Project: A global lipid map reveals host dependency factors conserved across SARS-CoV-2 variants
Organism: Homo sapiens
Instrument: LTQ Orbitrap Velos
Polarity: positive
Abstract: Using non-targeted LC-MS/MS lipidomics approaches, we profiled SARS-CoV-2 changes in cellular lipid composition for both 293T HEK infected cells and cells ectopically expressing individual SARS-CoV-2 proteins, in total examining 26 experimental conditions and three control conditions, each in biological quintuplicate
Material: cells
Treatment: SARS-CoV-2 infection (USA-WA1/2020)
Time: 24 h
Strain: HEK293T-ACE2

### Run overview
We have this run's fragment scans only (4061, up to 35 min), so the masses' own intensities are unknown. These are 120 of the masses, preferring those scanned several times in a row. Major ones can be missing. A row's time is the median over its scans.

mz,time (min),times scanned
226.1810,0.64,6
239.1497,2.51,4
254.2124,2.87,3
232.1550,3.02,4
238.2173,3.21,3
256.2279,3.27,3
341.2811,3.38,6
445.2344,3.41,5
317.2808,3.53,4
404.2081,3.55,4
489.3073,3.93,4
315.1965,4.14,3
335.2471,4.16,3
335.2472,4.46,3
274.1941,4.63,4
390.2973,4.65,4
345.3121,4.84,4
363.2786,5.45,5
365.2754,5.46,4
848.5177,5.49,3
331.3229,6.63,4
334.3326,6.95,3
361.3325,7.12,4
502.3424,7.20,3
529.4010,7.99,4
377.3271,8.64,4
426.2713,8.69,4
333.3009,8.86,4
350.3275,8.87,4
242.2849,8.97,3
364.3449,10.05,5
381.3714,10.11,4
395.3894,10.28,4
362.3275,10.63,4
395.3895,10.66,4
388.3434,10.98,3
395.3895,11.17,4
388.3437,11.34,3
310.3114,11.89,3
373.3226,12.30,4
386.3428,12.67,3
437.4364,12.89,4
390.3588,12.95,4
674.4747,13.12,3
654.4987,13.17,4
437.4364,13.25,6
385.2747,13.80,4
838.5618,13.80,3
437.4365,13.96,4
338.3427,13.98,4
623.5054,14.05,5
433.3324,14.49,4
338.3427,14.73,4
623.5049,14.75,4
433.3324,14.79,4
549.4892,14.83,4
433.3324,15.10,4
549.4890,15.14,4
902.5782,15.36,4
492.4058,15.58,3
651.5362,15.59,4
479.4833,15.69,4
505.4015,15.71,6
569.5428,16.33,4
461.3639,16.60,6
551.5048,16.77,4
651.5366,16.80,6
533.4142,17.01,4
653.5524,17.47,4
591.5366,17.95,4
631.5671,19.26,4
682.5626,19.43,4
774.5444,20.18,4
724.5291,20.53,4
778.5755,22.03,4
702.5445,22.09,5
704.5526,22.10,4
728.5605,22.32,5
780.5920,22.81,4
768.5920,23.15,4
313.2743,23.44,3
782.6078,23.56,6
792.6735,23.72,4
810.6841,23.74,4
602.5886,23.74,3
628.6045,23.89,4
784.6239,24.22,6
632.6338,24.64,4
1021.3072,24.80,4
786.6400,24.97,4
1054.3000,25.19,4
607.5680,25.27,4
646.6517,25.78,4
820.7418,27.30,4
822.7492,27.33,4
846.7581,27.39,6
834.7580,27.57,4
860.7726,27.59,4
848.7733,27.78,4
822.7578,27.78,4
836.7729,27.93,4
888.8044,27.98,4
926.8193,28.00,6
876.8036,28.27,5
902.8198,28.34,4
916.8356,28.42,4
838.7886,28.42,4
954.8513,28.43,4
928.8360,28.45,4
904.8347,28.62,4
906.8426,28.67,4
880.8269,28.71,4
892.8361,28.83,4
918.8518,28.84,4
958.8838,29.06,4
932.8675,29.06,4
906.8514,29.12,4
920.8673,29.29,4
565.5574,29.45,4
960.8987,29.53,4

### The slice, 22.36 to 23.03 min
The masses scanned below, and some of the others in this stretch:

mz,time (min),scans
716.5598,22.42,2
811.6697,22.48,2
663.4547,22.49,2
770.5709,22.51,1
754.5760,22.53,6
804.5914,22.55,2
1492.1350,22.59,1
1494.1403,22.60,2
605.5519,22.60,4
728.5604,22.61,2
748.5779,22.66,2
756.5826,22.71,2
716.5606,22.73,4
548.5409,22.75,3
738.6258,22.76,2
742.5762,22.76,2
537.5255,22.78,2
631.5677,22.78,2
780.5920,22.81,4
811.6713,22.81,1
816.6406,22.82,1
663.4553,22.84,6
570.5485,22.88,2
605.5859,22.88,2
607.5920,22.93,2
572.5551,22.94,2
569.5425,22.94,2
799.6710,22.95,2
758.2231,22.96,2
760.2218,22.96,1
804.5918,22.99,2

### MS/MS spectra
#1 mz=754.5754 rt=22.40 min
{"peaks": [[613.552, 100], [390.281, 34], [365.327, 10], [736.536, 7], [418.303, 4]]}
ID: Likely the lipid LPE 38:4 (C43H80NO7P, [M+H]+).
Peak formulas, by exact mass:
  390.281: C27H36NO+

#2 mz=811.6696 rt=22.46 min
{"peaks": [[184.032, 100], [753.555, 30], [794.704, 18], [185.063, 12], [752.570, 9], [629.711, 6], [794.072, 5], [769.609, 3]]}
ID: Tentatively the lipid SM 42:3;O2 (C47H91N2O6P, [M+H]+). A better scan would help confirm this.

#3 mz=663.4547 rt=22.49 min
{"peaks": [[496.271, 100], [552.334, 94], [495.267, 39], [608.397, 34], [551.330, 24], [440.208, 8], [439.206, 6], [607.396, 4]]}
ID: Likely Tris(2,4-di-tert-butylphenyl)phosphate, CC(C)(C)c1ccc(OP(=O)(Oc2ccc(C(C)(C)C)cc2C(C)(C)C)Oc2ccc(C(C)(C)C)cc2C(C)(C)C)c(C(C)(C)C)c1 (C42H63O4P, [M+H]+).

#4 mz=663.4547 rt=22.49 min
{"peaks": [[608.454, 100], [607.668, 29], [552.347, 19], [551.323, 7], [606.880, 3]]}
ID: Ion formula C42H64O4P+; adduct and structure open. A better scan would help confirm this. Some main peaks are unassigned, so the spectrum may be mixed.

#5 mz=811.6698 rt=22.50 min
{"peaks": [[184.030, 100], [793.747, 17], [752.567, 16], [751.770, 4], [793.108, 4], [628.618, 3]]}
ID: Tentatively the lipid SM 42:3;O2 (C47H91N2O6P, [M+H]+). A better scan would help confirm this.
Peak formulas, by exact mass:
  184.030: C8H9O3P+•

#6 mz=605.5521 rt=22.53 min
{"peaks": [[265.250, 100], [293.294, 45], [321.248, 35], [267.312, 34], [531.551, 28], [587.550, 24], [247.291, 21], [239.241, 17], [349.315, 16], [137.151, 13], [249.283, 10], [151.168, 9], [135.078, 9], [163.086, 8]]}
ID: Best ion formula, uncertain: C39H73O4+.

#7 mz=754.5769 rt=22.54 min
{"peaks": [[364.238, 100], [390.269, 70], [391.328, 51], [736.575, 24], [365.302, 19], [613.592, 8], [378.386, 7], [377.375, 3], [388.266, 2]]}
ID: Best ion formula, uncertain: C43H81NO7P+. Class: Glycerophospholipids.
Peak formulas, by exact mass:
  613.592: C42H77O2+

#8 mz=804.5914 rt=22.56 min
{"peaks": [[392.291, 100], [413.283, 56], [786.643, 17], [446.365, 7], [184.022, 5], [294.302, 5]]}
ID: Best ion formula, uncertain: C47H83NO7P+. A better scan would help confirm this.

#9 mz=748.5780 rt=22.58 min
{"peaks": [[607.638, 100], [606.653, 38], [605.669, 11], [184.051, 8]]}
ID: Best ion formula, uncertain: C41H81NO8P+. What was isolated is the M+2 isotope of that ion.

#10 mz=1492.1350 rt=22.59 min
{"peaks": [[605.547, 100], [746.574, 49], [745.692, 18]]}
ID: Best ion formula, uncertain: C82H161N2O16P2+. This ion alone may not settle the call. Some main peaks are unassigned, so the spectrum may be mixed.

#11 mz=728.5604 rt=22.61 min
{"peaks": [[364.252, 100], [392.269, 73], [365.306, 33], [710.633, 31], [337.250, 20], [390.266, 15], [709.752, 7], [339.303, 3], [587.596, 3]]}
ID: Ion formula C41H79NO7P+; adduct and structure open.

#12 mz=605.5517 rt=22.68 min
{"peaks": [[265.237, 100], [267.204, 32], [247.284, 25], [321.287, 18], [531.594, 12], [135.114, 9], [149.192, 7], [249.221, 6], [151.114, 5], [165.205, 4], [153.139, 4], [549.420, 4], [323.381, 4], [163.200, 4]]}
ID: Best ion formula, uncertain: C39H73O4+. Some main peaks are unassigned, so the spectrum may be mixed.

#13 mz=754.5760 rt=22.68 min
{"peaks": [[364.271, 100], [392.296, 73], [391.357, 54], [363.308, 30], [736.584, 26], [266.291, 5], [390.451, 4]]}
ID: Best ion formula, uncertain: C43H81NO7P+.

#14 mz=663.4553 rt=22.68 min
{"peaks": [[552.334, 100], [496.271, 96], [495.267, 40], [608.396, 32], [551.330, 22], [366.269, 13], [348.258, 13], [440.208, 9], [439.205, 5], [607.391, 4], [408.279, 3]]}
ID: Likely Tris(2,4-di-tert-butylphenyl)phosphate, CC(C)(C)c1ccc(OP(=O)(Oc2ccc(C(C)(C)C)cc2C(C)(C)C)Oc2ccc(C(C)(C)C)cc2C(C)(C)C)c(C(C)(C)C)c1 (C42H63O4P, [M+H]+).

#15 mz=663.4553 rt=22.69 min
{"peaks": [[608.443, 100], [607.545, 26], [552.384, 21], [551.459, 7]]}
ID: Ion formula C42H64O4P+; adduct and structure open. A better scan would help confirm this. Some main peaks are unassigned, so the spectrum may be mixed.

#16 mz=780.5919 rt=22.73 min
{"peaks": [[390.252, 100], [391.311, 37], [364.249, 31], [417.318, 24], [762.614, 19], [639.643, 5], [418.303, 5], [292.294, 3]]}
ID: Ion formula C45H83NO7P+; adduct and structure open.

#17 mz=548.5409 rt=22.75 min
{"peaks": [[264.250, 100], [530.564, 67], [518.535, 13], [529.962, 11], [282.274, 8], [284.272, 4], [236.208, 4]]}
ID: Ion formula C36H70NO2+; adduct and structure open. A better scan would help confirm this. Some main peaks are unassigned, so the spectrum may be mixed.

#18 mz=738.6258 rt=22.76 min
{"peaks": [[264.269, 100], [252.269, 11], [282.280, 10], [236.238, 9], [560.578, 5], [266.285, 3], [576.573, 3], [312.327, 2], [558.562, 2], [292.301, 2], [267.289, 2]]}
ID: Likely the lipid HexCer 38:1;O2 (C44H85NO8, [M+H-H2O]+).
Peak formulas, by exact mass:
  560.578: C38H74NO+
  282.280: C18H36NO+
  264.269: C18H34N+
  252.269: C17H34N+
  236.238: C16H30N+

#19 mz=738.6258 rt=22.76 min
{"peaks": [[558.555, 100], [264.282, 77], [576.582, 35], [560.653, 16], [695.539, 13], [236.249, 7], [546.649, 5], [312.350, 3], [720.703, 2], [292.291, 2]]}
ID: Ion formula C44H84NO7+; adduct and structure open. A better scan would help confirm this.

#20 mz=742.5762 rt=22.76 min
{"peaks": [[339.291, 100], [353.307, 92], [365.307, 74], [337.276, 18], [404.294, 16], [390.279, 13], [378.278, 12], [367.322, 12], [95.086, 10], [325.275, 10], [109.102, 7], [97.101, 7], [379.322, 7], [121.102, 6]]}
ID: Best ion formula, uncertain: C42H81NO7P+.
Peak formulas, by exact mass:
  404.294: C21H43NO4P+
  390.279: C20H41NO4P+
  379.322: C24H43O3+
  378.278: C19H41NO4P+
  367.322: C23H43O3+
  365.307: C23H41O3+
  353.307: C22H41O3+
  339.291: C21H39O3+
  337.276: C21H37O3+
  325.275: C20H37O3+
  121.102: C9H13+
  109.102: C8H13+
  97.101: C7H13+
  95.086: C7H11+

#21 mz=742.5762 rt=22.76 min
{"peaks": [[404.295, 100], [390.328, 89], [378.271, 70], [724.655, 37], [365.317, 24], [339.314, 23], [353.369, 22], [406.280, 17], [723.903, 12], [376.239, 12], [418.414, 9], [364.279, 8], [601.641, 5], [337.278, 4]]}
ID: Likely the lipid PE 37:1 (C42H82NO8P, [M+H-H2O]+).

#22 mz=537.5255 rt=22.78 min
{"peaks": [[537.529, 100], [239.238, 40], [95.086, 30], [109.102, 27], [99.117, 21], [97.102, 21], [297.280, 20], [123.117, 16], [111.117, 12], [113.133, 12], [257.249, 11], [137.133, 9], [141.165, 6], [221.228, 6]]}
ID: Ranked ion formulas (unconfirmed): C35H69O3+ 0.89. If right, neutral C35H68O3, [M+H]+. Under C35H69O3+: peaks explained: 297.280 C19H37O2+, 257.249 C16H33O2+, 239.238 C16H31O+, 221.228 C16H29+, 141.165 C10H21+, 137.133 C10H17+, 123.117 C9H15+, 113.133 C8H17+, 111.117 C8H15+, 109.102 C8H13+, 99.117 C7H15+, 97.102 C7H13+, 95.086 C7H11+.

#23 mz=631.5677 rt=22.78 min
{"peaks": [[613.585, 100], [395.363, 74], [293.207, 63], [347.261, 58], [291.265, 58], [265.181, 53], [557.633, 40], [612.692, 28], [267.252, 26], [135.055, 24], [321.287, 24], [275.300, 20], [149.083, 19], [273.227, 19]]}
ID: Ion formula C41H75O4+; adduct and structure open. A better scan would help confirm this. Some main peaks are unassigned, so the spectrum may be mixed.

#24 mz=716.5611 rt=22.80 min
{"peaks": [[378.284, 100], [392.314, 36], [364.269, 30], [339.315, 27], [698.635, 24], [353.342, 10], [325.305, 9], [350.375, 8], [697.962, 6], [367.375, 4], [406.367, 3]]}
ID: Best ion formula, uncertain: C40H79NO7P+. A better scan would help confirm this.

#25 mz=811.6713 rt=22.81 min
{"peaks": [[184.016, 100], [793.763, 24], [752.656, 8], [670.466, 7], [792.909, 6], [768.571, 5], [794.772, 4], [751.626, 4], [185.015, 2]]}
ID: Likely the lipid SM 42:3;O2 (C47H91N2O6P, [M+H]+). A better scan would help confirm this.
Peak formulas, by exact mass:
  184.016: C7H7NO3P+

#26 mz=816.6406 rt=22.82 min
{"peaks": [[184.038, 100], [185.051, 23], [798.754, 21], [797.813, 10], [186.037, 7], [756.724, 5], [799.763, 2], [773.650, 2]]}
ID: Likely the lipid PC 38:2 (C46H88NO8P, [M+H]+). What was isolated is the M+2 isotope of that ion.

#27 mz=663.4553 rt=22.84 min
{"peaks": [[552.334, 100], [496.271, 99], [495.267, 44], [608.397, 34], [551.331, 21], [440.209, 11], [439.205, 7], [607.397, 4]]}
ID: Likely Tris(2,4-di-tert-butylphenyl)phosphate, CC(C)(C)c1ccc(OP(=O)(Oc2ccc(C(C)(C)C)cc2C(C)(C)C)Oc2ccc(C(C)(C)C)cc2C(C)(C)C)c(C(C)(C)C)c1 (C42H63O4P, [M+H]+).

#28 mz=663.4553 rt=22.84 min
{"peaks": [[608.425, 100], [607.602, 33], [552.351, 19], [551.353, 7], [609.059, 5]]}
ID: Ion formula C42H64O4P+; adduct and structure open. A better scan would help confirm this.

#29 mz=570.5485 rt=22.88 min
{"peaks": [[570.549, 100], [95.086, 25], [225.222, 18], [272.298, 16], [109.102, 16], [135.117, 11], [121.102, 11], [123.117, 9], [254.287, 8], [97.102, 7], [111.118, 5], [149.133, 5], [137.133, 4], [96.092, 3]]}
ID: Best ion formula, uncertain: C35H72NO4+. A better scan would help confirm this.
Peak formulas, by exact mass:
  570.549: C35H72NO4+ precursor
  225.222: C15H29O+
  149.133: C11H17+
  137.133: C10H17+
  135.117: C10H15+
  123.117: C9H15+
  121.102: C9H13+
  111.118: C8H15+
  109.102: C8H13+
  97.102: C7H13+
  95.086: C7H11+

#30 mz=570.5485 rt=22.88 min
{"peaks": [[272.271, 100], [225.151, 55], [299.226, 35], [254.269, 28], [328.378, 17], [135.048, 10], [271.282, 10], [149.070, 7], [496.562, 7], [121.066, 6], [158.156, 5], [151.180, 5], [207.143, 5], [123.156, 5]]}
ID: Best ion formula, uncertain: C35H72NO4+. A better scan would help confirm this.

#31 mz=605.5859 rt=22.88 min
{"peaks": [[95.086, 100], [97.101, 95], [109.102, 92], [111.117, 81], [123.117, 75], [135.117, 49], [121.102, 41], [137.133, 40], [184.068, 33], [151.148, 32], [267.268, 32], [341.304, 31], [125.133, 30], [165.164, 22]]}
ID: Ranked ion formulas (unconfirmed): C40H77O3+ 0.20. Small ions: 137.133 C10H17+, 135.117 C10H15+, 125.133 C9H17+, 123.117 C9H15+, 121.102 C9H13+, 111.117 C8H15+, 109.102 C8H13+, 97.101 C7H13+, 95.086 C7H11+.

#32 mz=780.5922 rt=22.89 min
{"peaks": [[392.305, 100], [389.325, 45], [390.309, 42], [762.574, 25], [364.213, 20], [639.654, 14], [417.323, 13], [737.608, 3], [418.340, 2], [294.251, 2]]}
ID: Best ion formula, uncertain: C45H83NO7P+. A better scan would help confirm this.

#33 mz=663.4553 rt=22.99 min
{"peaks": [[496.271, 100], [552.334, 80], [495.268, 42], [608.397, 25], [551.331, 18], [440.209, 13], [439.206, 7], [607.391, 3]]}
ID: Likely Tris(2,4-di-tert-butylphenyl)phosphate, CC(C)(C)c1ccc(OP(=O)(Oc2ccc(C(C)(C)C)cc2C(C)(C)C)Oc2ccc(C(C)(C)C)cc2C(C)(C)C)c(C(C)(C)C)c1 (C42H63O4P, [M+H]+).

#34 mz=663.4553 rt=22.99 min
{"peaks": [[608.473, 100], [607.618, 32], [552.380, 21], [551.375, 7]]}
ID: Ion formula C42H64O4P+; adduct and structure open. A better scan would help confirm this. Some main peaks are unassigned, so the spectrum may be mixed.

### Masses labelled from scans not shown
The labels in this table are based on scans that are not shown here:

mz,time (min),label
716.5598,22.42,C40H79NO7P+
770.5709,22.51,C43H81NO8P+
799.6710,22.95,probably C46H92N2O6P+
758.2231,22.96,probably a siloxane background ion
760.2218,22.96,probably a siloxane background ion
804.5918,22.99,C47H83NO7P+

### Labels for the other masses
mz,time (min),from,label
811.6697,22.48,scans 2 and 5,"tentatively SM 42:3;O2, C47H91N2O6P [M+H]+"
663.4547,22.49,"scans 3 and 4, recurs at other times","likely Tris(2,4-di-tert-butylphenyl)phosphate, C42H63O4P [M+H]+, usually a lab contaminant (perhaps background, or a peak's tail)"
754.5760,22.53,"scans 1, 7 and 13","likely LPE 38:4, C43H80NO7P [M+H]+"
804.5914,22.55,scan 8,tentatively C47H83NO7P+
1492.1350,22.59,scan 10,tentatively C82H161N2O16P2+ (the spectrum may be mixed)
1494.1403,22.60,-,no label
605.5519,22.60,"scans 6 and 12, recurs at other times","tentatively C39H73O4+ (perhaps background, or a peak's tail)"
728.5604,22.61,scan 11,probably C41H79NO7P+
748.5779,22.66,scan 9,perhaps an isotope peak of C41H81NO8P+
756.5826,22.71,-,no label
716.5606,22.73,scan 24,tentatively C40H79NO7P+
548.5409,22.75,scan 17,probably C36H70NO2+ (the spectrum may be mixed)
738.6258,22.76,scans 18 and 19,"likely HexCer 38:1;O2, C44H85NO8 [M+H-H2O]+"
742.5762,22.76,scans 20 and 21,"likely PE 37:1, C42H82NO8P [M+H-H2O]+"
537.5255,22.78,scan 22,no label
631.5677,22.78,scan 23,probably C41H75O4+ (the spectrum may be mixed)
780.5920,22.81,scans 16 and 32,probably C45H83NO7P+
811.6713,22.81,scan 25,"likely SM 42:3;O2, C47H91N2O6P [M+H]+"
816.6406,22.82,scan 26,perhaps an isotope peak of C46H89NO8P+
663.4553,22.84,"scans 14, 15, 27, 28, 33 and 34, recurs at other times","likely Tris(2,4-di-tert-butylphenyl)phosphate, C42H63O4P [M+H]+, usually a lab contaminant (perhaps background, or a peak's tail)"
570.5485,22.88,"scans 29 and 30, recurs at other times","tentatively C35H72NO4+ (perhaps background, or a peak's tail)"
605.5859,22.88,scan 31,no label
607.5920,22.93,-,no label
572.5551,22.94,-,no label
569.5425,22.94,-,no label